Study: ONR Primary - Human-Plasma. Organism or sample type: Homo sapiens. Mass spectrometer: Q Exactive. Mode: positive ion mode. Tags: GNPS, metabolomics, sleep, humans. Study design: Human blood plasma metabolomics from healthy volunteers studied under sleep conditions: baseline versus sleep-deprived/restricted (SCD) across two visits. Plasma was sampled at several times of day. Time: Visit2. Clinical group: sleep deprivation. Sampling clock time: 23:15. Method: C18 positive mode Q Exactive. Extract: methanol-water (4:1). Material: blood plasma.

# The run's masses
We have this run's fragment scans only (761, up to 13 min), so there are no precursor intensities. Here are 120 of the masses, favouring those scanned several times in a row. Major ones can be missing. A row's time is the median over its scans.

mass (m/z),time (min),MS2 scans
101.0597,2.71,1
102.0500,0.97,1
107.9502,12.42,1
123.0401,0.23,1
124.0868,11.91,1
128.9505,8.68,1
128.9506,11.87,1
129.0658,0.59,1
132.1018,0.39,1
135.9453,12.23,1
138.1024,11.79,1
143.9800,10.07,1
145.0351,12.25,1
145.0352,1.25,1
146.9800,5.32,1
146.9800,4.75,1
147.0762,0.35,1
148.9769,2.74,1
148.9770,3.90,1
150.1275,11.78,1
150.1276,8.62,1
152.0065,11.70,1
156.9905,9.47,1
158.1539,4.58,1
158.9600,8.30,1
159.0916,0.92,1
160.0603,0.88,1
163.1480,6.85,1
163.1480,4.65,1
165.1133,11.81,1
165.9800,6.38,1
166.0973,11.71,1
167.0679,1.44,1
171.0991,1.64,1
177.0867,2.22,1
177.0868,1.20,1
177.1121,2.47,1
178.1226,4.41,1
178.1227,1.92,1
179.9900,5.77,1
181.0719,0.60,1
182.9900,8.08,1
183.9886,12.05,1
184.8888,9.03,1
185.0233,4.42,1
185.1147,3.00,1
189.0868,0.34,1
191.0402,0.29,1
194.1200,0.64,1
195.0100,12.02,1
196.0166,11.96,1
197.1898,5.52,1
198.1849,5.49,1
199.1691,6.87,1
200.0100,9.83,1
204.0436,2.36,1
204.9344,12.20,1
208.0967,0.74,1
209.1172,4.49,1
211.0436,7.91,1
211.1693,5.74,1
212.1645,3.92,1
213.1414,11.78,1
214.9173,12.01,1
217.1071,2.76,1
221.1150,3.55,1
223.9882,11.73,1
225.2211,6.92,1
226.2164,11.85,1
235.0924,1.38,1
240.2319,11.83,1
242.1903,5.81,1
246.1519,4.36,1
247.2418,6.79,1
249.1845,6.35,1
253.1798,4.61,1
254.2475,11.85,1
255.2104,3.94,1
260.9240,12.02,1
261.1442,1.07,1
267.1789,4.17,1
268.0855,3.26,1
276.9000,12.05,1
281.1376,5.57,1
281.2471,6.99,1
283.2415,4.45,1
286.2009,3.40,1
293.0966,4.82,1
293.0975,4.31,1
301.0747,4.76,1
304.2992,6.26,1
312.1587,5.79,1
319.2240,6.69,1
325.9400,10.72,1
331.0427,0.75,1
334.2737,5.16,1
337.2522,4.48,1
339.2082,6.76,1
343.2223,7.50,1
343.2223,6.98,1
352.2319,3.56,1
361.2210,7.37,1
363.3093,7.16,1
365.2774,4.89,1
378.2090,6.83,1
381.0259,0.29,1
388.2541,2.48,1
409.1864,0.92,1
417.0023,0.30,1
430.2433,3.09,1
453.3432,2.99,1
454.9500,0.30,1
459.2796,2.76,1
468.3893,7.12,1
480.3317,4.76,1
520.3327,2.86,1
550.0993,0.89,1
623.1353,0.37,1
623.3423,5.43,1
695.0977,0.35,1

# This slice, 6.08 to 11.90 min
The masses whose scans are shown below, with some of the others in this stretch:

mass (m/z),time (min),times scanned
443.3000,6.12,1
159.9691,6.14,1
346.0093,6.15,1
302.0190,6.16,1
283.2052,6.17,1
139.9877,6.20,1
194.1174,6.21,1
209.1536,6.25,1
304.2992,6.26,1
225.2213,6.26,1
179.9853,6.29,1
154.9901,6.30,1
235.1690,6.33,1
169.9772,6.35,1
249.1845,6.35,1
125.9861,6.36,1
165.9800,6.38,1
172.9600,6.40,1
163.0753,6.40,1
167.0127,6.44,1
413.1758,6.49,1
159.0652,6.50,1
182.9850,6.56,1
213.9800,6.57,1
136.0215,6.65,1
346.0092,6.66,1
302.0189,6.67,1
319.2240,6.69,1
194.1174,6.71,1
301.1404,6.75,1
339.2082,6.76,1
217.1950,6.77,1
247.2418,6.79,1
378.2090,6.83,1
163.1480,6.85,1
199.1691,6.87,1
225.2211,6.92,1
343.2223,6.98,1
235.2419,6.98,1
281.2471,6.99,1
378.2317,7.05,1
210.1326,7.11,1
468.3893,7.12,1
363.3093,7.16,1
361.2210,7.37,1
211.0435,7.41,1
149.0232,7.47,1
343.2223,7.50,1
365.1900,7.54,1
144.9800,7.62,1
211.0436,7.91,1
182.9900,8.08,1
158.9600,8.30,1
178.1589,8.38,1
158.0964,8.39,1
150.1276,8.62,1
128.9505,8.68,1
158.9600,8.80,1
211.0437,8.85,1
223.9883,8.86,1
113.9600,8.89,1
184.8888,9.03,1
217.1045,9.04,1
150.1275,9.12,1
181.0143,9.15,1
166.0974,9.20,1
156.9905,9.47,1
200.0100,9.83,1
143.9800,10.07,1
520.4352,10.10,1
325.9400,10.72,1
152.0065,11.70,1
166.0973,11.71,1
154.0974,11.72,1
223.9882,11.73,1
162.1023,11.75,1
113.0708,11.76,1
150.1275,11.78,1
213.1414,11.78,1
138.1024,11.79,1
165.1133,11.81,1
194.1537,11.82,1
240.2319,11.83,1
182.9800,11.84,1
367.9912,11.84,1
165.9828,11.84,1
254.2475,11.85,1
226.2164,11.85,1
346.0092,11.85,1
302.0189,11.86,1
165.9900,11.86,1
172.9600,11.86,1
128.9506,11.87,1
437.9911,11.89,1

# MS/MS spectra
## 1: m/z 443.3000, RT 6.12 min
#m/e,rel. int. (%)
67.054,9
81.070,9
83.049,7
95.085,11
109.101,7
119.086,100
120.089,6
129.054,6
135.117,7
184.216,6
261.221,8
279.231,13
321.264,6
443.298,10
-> Tentative composition C24H43O7+. A better scan would help confirm this. Confidence 0.77.
Fragment ions:
  m/z 67.054 C5H7+
  m/z 81.070 C6H9+
  m/z 83.049 C5H7O+
  m/z 95.085 C7H11+
  m/z 109.101 C8H13+
  m/z 119.086 C9H11+
  m/z 129.054 C6H9O3+
  m/z 135.117 C10H15+
  m/z 261.221 C18H29O+
  m/z 279.231 C18H31O2+
  m/z 321.264 C17H37O5+
  m/z 443.298 precursor

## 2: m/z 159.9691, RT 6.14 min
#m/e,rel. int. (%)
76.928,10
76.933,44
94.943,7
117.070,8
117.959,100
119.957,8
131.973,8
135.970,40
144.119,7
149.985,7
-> Reads as inorganic or metal-containing ion. Confidence 0.80.

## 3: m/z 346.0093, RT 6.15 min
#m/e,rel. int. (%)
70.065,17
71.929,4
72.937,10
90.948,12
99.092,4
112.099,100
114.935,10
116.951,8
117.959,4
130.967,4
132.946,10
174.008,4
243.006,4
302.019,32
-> Likely iron adduct ion: FeC10H14N2O8+. Confidence 0.67.

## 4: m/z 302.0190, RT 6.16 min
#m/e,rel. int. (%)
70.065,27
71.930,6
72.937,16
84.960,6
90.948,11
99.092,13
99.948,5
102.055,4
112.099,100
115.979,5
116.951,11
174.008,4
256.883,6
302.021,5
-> By mass alone: 99.092 C5H11N2+, 70.065 C4H8N+. Commonly read as 70.065 (proline immonium), though other structures fit.

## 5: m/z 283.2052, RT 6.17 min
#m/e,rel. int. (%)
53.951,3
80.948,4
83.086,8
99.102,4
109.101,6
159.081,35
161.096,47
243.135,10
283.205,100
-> Tentative composition C20H27O+. Confidence 0.51.
Fragment ions:
  m/z 83.086 C6H11+
  m/z 109.101 C8H13+
  m/z 159.081 C11H11O+
  m/z 161.096 C11H13O+
  m/z 283.205 precursor

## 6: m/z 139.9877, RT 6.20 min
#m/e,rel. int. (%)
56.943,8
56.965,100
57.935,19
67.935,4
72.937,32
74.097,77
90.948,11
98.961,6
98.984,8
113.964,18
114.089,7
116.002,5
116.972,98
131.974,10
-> Reads as inorganic or metal-containing ion. Confidence 0.80.

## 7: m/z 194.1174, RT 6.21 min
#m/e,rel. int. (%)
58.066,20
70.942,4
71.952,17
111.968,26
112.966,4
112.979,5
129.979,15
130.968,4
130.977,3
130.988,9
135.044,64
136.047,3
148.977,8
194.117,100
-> Tentatively (4-carboxyphenyl)methyl-trimethylazanium, C[N+](C)(C)Cc1ccc(C(=O)O)cc1 (C11H16NO2, [M]+). Confidence 0.53.
Fragment ions:
  m/z 58.066 C3H8N+
  m/z 135.044 C8H7O2+
  m/z 194.117 precursor
Structure candidates for C11H16NO2 [M]+, most likely first:
  53% (4-carboxyphenyl)methyl-trimethylazanium, C[N+](C)(C)Cc1ccc(C(=O)O)cc1
  47% none of these

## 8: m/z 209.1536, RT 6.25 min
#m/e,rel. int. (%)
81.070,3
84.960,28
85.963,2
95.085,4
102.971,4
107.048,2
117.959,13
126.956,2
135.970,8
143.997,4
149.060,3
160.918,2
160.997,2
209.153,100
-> The ion is C13H21O2+. A better scan would help confirm this.

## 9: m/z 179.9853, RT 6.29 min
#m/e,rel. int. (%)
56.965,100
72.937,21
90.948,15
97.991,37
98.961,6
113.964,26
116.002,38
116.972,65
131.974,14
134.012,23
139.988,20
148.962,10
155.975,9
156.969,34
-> Reads as inorganic or metal-containing ion. Confidence 0.80.

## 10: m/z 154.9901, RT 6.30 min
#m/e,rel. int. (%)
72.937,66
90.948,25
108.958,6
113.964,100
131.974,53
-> Reads as inorganic or metal-containing ion. Confidence 0.80.

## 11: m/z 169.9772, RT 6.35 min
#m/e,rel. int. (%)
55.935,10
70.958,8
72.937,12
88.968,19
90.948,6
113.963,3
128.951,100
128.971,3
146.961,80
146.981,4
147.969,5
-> Reads as inorganic or metal-containing ion. Confidence 0.80.

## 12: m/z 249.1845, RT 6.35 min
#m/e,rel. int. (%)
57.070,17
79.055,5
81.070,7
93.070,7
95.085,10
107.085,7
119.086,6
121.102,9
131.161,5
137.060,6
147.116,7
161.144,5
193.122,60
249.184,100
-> C16H25O2+; most likely C16H24O2 as [M+H]+. No structure assigned. Confidence 0.71.
Fragment ions:
  m/z 57.070 C4H9+
  m/z 79.055 C6H7+
  m/z 81.070 C6H9+
  m/z 93.070 C7H9+
  m/z 95.085 C7H11+
  m/z 107.085 C8H11+
  m/z 119.086 C9H11+
  m/z 121.102 C9H13+
  m/z 137.060 C8H9O2+
  m/z 147.116 C11H15+
  m/z 193.122 C12H17O2+
  m/z 249.184 precursor
Structure candidates for C16H24O2 [M+H]+, most likely first:
  27% 3',5'-Bis(tert-butyl)-4'-hydroxyacetophenone, CC(=O)c1cc(C(C)(C)C)c(O)c(C(C)(C)C)c1
  3% butyl 2-(4-tert-butylphenyl)acetate, CCCCOC(=O)Cc1ccc(C(C)(C)C)cc1
  70% none of these

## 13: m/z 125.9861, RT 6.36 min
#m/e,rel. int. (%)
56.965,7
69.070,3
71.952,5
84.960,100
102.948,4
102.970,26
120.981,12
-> Reads as inorganic or metal-containing ion. Confidence 0.80.

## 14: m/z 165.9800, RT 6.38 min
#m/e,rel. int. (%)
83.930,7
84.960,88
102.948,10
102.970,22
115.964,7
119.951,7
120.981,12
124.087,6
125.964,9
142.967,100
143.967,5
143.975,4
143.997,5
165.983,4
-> Reads as inorganic or metal-containing ion. Confidence 0.80.

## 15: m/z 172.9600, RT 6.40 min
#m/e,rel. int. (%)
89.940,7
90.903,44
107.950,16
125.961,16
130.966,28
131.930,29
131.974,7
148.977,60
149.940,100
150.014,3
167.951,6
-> Reads as inorganic or metal-containing ion. Confidence 0.80.

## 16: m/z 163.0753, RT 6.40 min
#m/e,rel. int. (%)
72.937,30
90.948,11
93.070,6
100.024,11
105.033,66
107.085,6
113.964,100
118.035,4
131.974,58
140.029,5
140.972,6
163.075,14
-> The ion is C10H11O2+. Much of the strong signal is not assigned to this ion.

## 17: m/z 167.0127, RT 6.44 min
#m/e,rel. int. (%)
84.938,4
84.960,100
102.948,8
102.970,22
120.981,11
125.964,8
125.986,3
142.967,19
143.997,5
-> Reads as inorganic or metal-containing ion. Confidence 0.80.

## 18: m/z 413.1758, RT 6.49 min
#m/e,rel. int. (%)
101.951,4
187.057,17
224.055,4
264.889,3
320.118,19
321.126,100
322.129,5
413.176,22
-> Tentative composition C28H21N4+. Confidence 0.73.
Fragment ions:
  m/z 320.118 C22H14N3+
  m/z 321.126 C22H15N3+•
  m/z 413.176 precursor
Structure candidates for C28H20N4 [M+H]+, most likely first:
  11% C1=c2ccccc2=NC=c2ccccc2=NC=c2ccccc2=NC=c2ccccc2=N1
  6% 2-[3-(7,8-diiminonaphthalen-1-yl)carbazol-9-yl]aniline, N=C1C=Cc2cccc(-c3ccc4c(c3)c3ccccc3n4-c3ccccc3N)c2C1=N
  4% N#Cc1cccc(-c2cc3cccc(N(Cc4ccccn4)c4ccccc4)c3cn2)c1
  79% none of these

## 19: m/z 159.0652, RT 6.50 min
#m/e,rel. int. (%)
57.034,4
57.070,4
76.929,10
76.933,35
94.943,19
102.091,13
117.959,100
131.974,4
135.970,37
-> Reads as inorganic or metal-containing ion. Confidence 0.80.

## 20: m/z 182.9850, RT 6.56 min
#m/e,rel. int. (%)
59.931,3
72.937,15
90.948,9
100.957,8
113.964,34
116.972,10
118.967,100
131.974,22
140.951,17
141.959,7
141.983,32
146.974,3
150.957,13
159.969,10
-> Reads as inorganic or metal-containing ion. Confidence 0.80.

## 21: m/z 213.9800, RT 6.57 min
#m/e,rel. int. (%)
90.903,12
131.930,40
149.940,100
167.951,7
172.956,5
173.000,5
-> Reads as inorganic or metal-containing ion. Confidence 0.80.

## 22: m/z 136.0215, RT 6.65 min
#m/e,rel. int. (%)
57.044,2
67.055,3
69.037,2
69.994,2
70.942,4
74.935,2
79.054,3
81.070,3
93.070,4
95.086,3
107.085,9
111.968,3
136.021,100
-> Reads as inorganic or metal-containing ion. A better scan would help confirm this. Confidence 0.78.

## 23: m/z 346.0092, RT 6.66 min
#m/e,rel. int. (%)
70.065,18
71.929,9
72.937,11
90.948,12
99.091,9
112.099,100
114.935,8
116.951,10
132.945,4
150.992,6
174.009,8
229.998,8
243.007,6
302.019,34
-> Likely iron adduct ion: FeC10H14N2O8+. Confidence 0.67.

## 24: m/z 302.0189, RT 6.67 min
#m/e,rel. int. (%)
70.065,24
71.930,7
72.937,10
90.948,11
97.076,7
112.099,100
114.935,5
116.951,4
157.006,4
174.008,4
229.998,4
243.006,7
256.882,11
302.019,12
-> By mass alone: 97.076 C5H9N2+, 70.065 C4H8N+. Commonly read as 70.065 (proline immonium), though other structures fit.

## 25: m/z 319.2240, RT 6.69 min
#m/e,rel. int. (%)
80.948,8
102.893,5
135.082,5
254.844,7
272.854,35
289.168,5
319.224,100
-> The ion is C18H32NaO3+. Another ion of the same compound would help confirm this.

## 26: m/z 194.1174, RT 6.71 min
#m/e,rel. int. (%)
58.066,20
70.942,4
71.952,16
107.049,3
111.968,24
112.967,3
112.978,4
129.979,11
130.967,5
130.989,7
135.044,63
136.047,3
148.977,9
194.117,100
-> Tentatively (4-carboxyphenyl)methyl-trimethylazanium, C[N+](C)(C)Cc1ccc(C(=O)O)cc1 (C11H16NO2, [M]+). Confidence 0.53.
Fragment ions:
  m/z 58.066 C3H8N+
  m/z 107.049 C7H7O+
  m/z 135.044 C8H7O2+
  m/z 194.117 precursor
Structure candidates for C11H16NO2 [M]+, most likely first:
  53% (4-carboxyphenyl)methyl-trimethylazanium, C[N+](C)(C)Cc1ccc(C(=O)O)cc1
  47% none of these

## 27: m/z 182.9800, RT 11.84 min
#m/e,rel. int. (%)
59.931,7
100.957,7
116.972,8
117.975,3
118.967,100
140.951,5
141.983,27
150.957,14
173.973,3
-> Reads as inorganic or metal-containing ion. Confidence 0.80.

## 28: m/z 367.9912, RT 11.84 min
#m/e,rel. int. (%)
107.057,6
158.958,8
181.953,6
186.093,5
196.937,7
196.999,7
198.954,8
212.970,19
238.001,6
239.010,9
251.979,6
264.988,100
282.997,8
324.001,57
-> Likely iron adduct ion: FeC9H14NO11+. Confidence 0.80.

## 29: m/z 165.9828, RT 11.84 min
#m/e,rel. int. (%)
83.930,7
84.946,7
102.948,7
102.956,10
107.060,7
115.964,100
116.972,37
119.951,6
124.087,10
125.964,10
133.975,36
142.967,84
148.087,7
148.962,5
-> Reads as inorganic or metal-containing ion. Confidence 0.80.

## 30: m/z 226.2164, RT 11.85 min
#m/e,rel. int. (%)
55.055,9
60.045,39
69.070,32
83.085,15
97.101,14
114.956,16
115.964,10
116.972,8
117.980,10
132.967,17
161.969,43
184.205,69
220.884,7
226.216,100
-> Tentative composition C14H28NO+. Confidence 0.65.
Fragment ions:
  m/z 55.055 C4H7+
  m/z 60.045 C2H6NO+
  m/z 69.070 C5H9+
  m/z 83.085 C6H11+
  m/z 97.101 C7H13+
  m/z 184.205 C12H26N+
  m/z 226.216 precursor
Structure candidates, most likely first:
  14% N-[(E)-dodec-2-enyl]acetamide, CCCCCCCCCC=CCNC(C)=O as [M+H]+
  3% Clavaminol c, CCCCCCCCCC(O)C(C)NC(C)=O as [M+H-H2O]+
  83% none of these

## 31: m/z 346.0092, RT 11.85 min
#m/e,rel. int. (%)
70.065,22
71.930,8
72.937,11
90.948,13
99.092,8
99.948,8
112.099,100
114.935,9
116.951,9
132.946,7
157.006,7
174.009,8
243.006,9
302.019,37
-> Likely iron adduct ion: FeC10H14N2O8+. Confidence 0.67.

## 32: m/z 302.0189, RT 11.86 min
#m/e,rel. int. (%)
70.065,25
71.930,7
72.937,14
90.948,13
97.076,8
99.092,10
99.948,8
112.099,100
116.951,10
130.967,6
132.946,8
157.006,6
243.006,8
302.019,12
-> By mass alone: 99.092 C5H11N2+, 97.076 C5H9N2+, 70.065 C4H8N+. Commonly read as 70.065 (proline immonium), though other structures fit.

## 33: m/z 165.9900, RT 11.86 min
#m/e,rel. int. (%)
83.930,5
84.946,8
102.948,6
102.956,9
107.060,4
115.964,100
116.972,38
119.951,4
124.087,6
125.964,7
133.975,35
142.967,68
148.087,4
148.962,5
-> Reads as inorganic or metal-containing ion. Confidence 0.80.

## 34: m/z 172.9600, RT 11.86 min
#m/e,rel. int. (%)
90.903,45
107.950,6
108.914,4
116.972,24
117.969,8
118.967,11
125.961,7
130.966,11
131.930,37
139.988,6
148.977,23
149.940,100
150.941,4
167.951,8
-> Reads as inorganic or metal-containing ion. Confidence 0.80.

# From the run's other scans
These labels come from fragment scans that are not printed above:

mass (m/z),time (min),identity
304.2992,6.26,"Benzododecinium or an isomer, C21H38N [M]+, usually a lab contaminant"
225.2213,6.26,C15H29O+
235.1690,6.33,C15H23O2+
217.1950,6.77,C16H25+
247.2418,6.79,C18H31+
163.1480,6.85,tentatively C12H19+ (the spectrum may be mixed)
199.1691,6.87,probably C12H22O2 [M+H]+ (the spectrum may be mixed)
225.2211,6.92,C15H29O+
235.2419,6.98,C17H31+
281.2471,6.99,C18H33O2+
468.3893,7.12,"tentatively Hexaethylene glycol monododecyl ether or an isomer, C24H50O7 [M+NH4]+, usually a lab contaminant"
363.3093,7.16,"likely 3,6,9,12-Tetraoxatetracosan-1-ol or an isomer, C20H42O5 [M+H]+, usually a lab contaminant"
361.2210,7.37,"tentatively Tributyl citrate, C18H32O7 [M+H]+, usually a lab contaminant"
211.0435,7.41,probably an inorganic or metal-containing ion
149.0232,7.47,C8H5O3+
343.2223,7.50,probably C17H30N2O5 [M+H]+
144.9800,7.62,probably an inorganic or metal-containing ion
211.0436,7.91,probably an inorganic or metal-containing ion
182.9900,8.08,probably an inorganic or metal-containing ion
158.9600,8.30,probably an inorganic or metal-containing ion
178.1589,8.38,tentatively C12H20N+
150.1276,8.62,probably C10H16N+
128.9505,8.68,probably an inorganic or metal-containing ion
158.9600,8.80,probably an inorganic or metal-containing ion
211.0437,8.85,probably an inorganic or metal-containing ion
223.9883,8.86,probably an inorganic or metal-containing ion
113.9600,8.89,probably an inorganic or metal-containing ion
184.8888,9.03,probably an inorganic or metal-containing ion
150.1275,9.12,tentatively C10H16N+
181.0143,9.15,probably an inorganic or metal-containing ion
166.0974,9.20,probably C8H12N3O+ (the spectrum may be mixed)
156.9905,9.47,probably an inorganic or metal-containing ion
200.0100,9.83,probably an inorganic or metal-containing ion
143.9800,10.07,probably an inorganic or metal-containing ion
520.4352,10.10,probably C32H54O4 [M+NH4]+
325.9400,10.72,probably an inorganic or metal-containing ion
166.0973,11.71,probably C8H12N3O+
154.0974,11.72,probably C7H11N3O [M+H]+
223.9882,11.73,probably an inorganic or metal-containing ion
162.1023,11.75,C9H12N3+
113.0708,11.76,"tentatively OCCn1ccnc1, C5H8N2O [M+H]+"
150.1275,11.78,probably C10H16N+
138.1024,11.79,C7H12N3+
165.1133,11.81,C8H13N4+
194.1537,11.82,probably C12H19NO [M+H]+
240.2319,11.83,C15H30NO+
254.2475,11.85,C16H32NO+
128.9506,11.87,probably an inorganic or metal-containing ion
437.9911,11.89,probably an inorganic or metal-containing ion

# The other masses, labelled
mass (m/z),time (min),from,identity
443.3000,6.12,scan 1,tentatively C24H43O7+
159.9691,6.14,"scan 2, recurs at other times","probably an inorganic or metal-containing ion (perhaps background, or a peak's tail)"
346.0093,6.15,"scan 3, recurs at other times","probably an iron adduct ion (perhaps background, or a peak's tail)"
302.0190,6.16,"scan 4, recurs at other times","unassigned (perhaps background, or a peak's tail)"
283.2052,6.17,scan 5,tentatively C20H27O+
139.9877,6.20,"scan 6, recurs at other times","probably an inorganic or metal-containing ion (perhaps background, or a peak's tail)"
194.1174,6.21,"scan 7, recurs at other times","tentatively (4-carboxyphenyl)methyl-trimethylazanium, C11H16NO2 [M]+, usually a lab contaminant (perhaps background, or a peak's tail)"
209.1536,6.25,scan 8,probably C13H21O2+
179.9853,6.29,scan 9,probably an inorganic or metal-containing ion
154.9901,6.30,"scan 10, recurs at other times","probably an inorganic or metal-containing ion (perhaps background, or a peak's tail)"
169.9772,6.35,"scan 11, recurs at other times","probably an inorganic or metal-containing ion (perhaps background, or a peak's tail)"
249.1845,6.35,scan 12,probably C16H24O2 [M+H]+
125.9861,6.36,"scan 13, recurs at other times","probably an inorganic or metal-containing ion (perhaps background, or a peak's tail)"
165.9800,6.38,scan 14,probably an inorganic or metal-containing ion
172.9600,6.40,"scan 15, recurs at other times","probably an inorganic or metal-containing ion (perhaps background, or a peak's tail)"
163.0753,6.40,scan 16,probably C10H11O2+ (the spectrum may be mixed)
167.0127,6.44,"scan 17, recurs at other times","probably an inorganic or metal-containing ion (perhaps background, or a peak's tail)"
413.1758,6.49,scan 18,tentatively C28H21N4+
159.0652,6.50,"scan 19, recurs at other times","probably an inorganic or metal-containing ion (perhaps background, or a peak's tail)"
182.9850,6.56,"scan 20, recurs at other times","probably an inorganic or metal-containing ion (perhaps background, or a peak's tail)"
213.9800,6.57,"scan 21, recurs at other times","probably an inorganic or metal-containing ion (perhaps background, or a peak's tail)"
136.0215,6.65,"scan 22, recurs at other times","probably an inorganic or metal-containing ion (perhaps background, or a peak's tail)"
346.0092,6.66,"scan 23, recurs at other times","probably an iron adduct ion (perhaps background, or a peak's tail)"
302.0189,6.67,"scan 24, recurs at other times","unassigned (perhaps background, or a peak's tail)"
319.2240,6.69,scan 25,probably C18H32NaO3+
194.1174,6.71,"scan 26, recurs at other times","tentatively (4-carboxyphenyl)methyl-trimethylazanium, C11H16NO2 [M]+, usually a lab contaminant (perhaps background, or a peak's tail)"
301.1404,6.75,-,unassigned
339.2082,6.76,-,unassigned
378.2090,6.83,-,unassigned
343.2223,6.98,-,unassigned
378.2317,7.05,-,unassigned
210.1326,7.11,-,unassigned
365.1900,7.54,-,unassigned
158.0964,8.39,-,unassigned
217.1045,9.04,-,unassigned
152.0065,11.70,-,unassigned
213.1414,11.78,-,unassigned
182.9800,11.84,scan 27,probably an inorganic or metal-containing ion
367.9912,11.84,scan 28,probably an iron adduct ion
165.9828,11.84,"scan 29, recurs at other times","probably an inorganic or metal-containing ion (perhaps background, or a peak's tail)"
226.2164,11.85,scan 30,tentatively C14H28NO+
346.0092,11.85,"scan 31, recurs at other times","probably an iron adduct ion (perhaps background, or a peak's tail)"
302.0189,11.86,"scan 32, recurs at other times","unassigned (perhaps background, or a peak's tail)"
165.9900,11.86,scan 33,probably an inorganic or metal-containing ion
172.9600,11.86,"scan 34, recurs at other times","probably an inorganic or metal-containing ion (perhaps background, or a peak's tail)"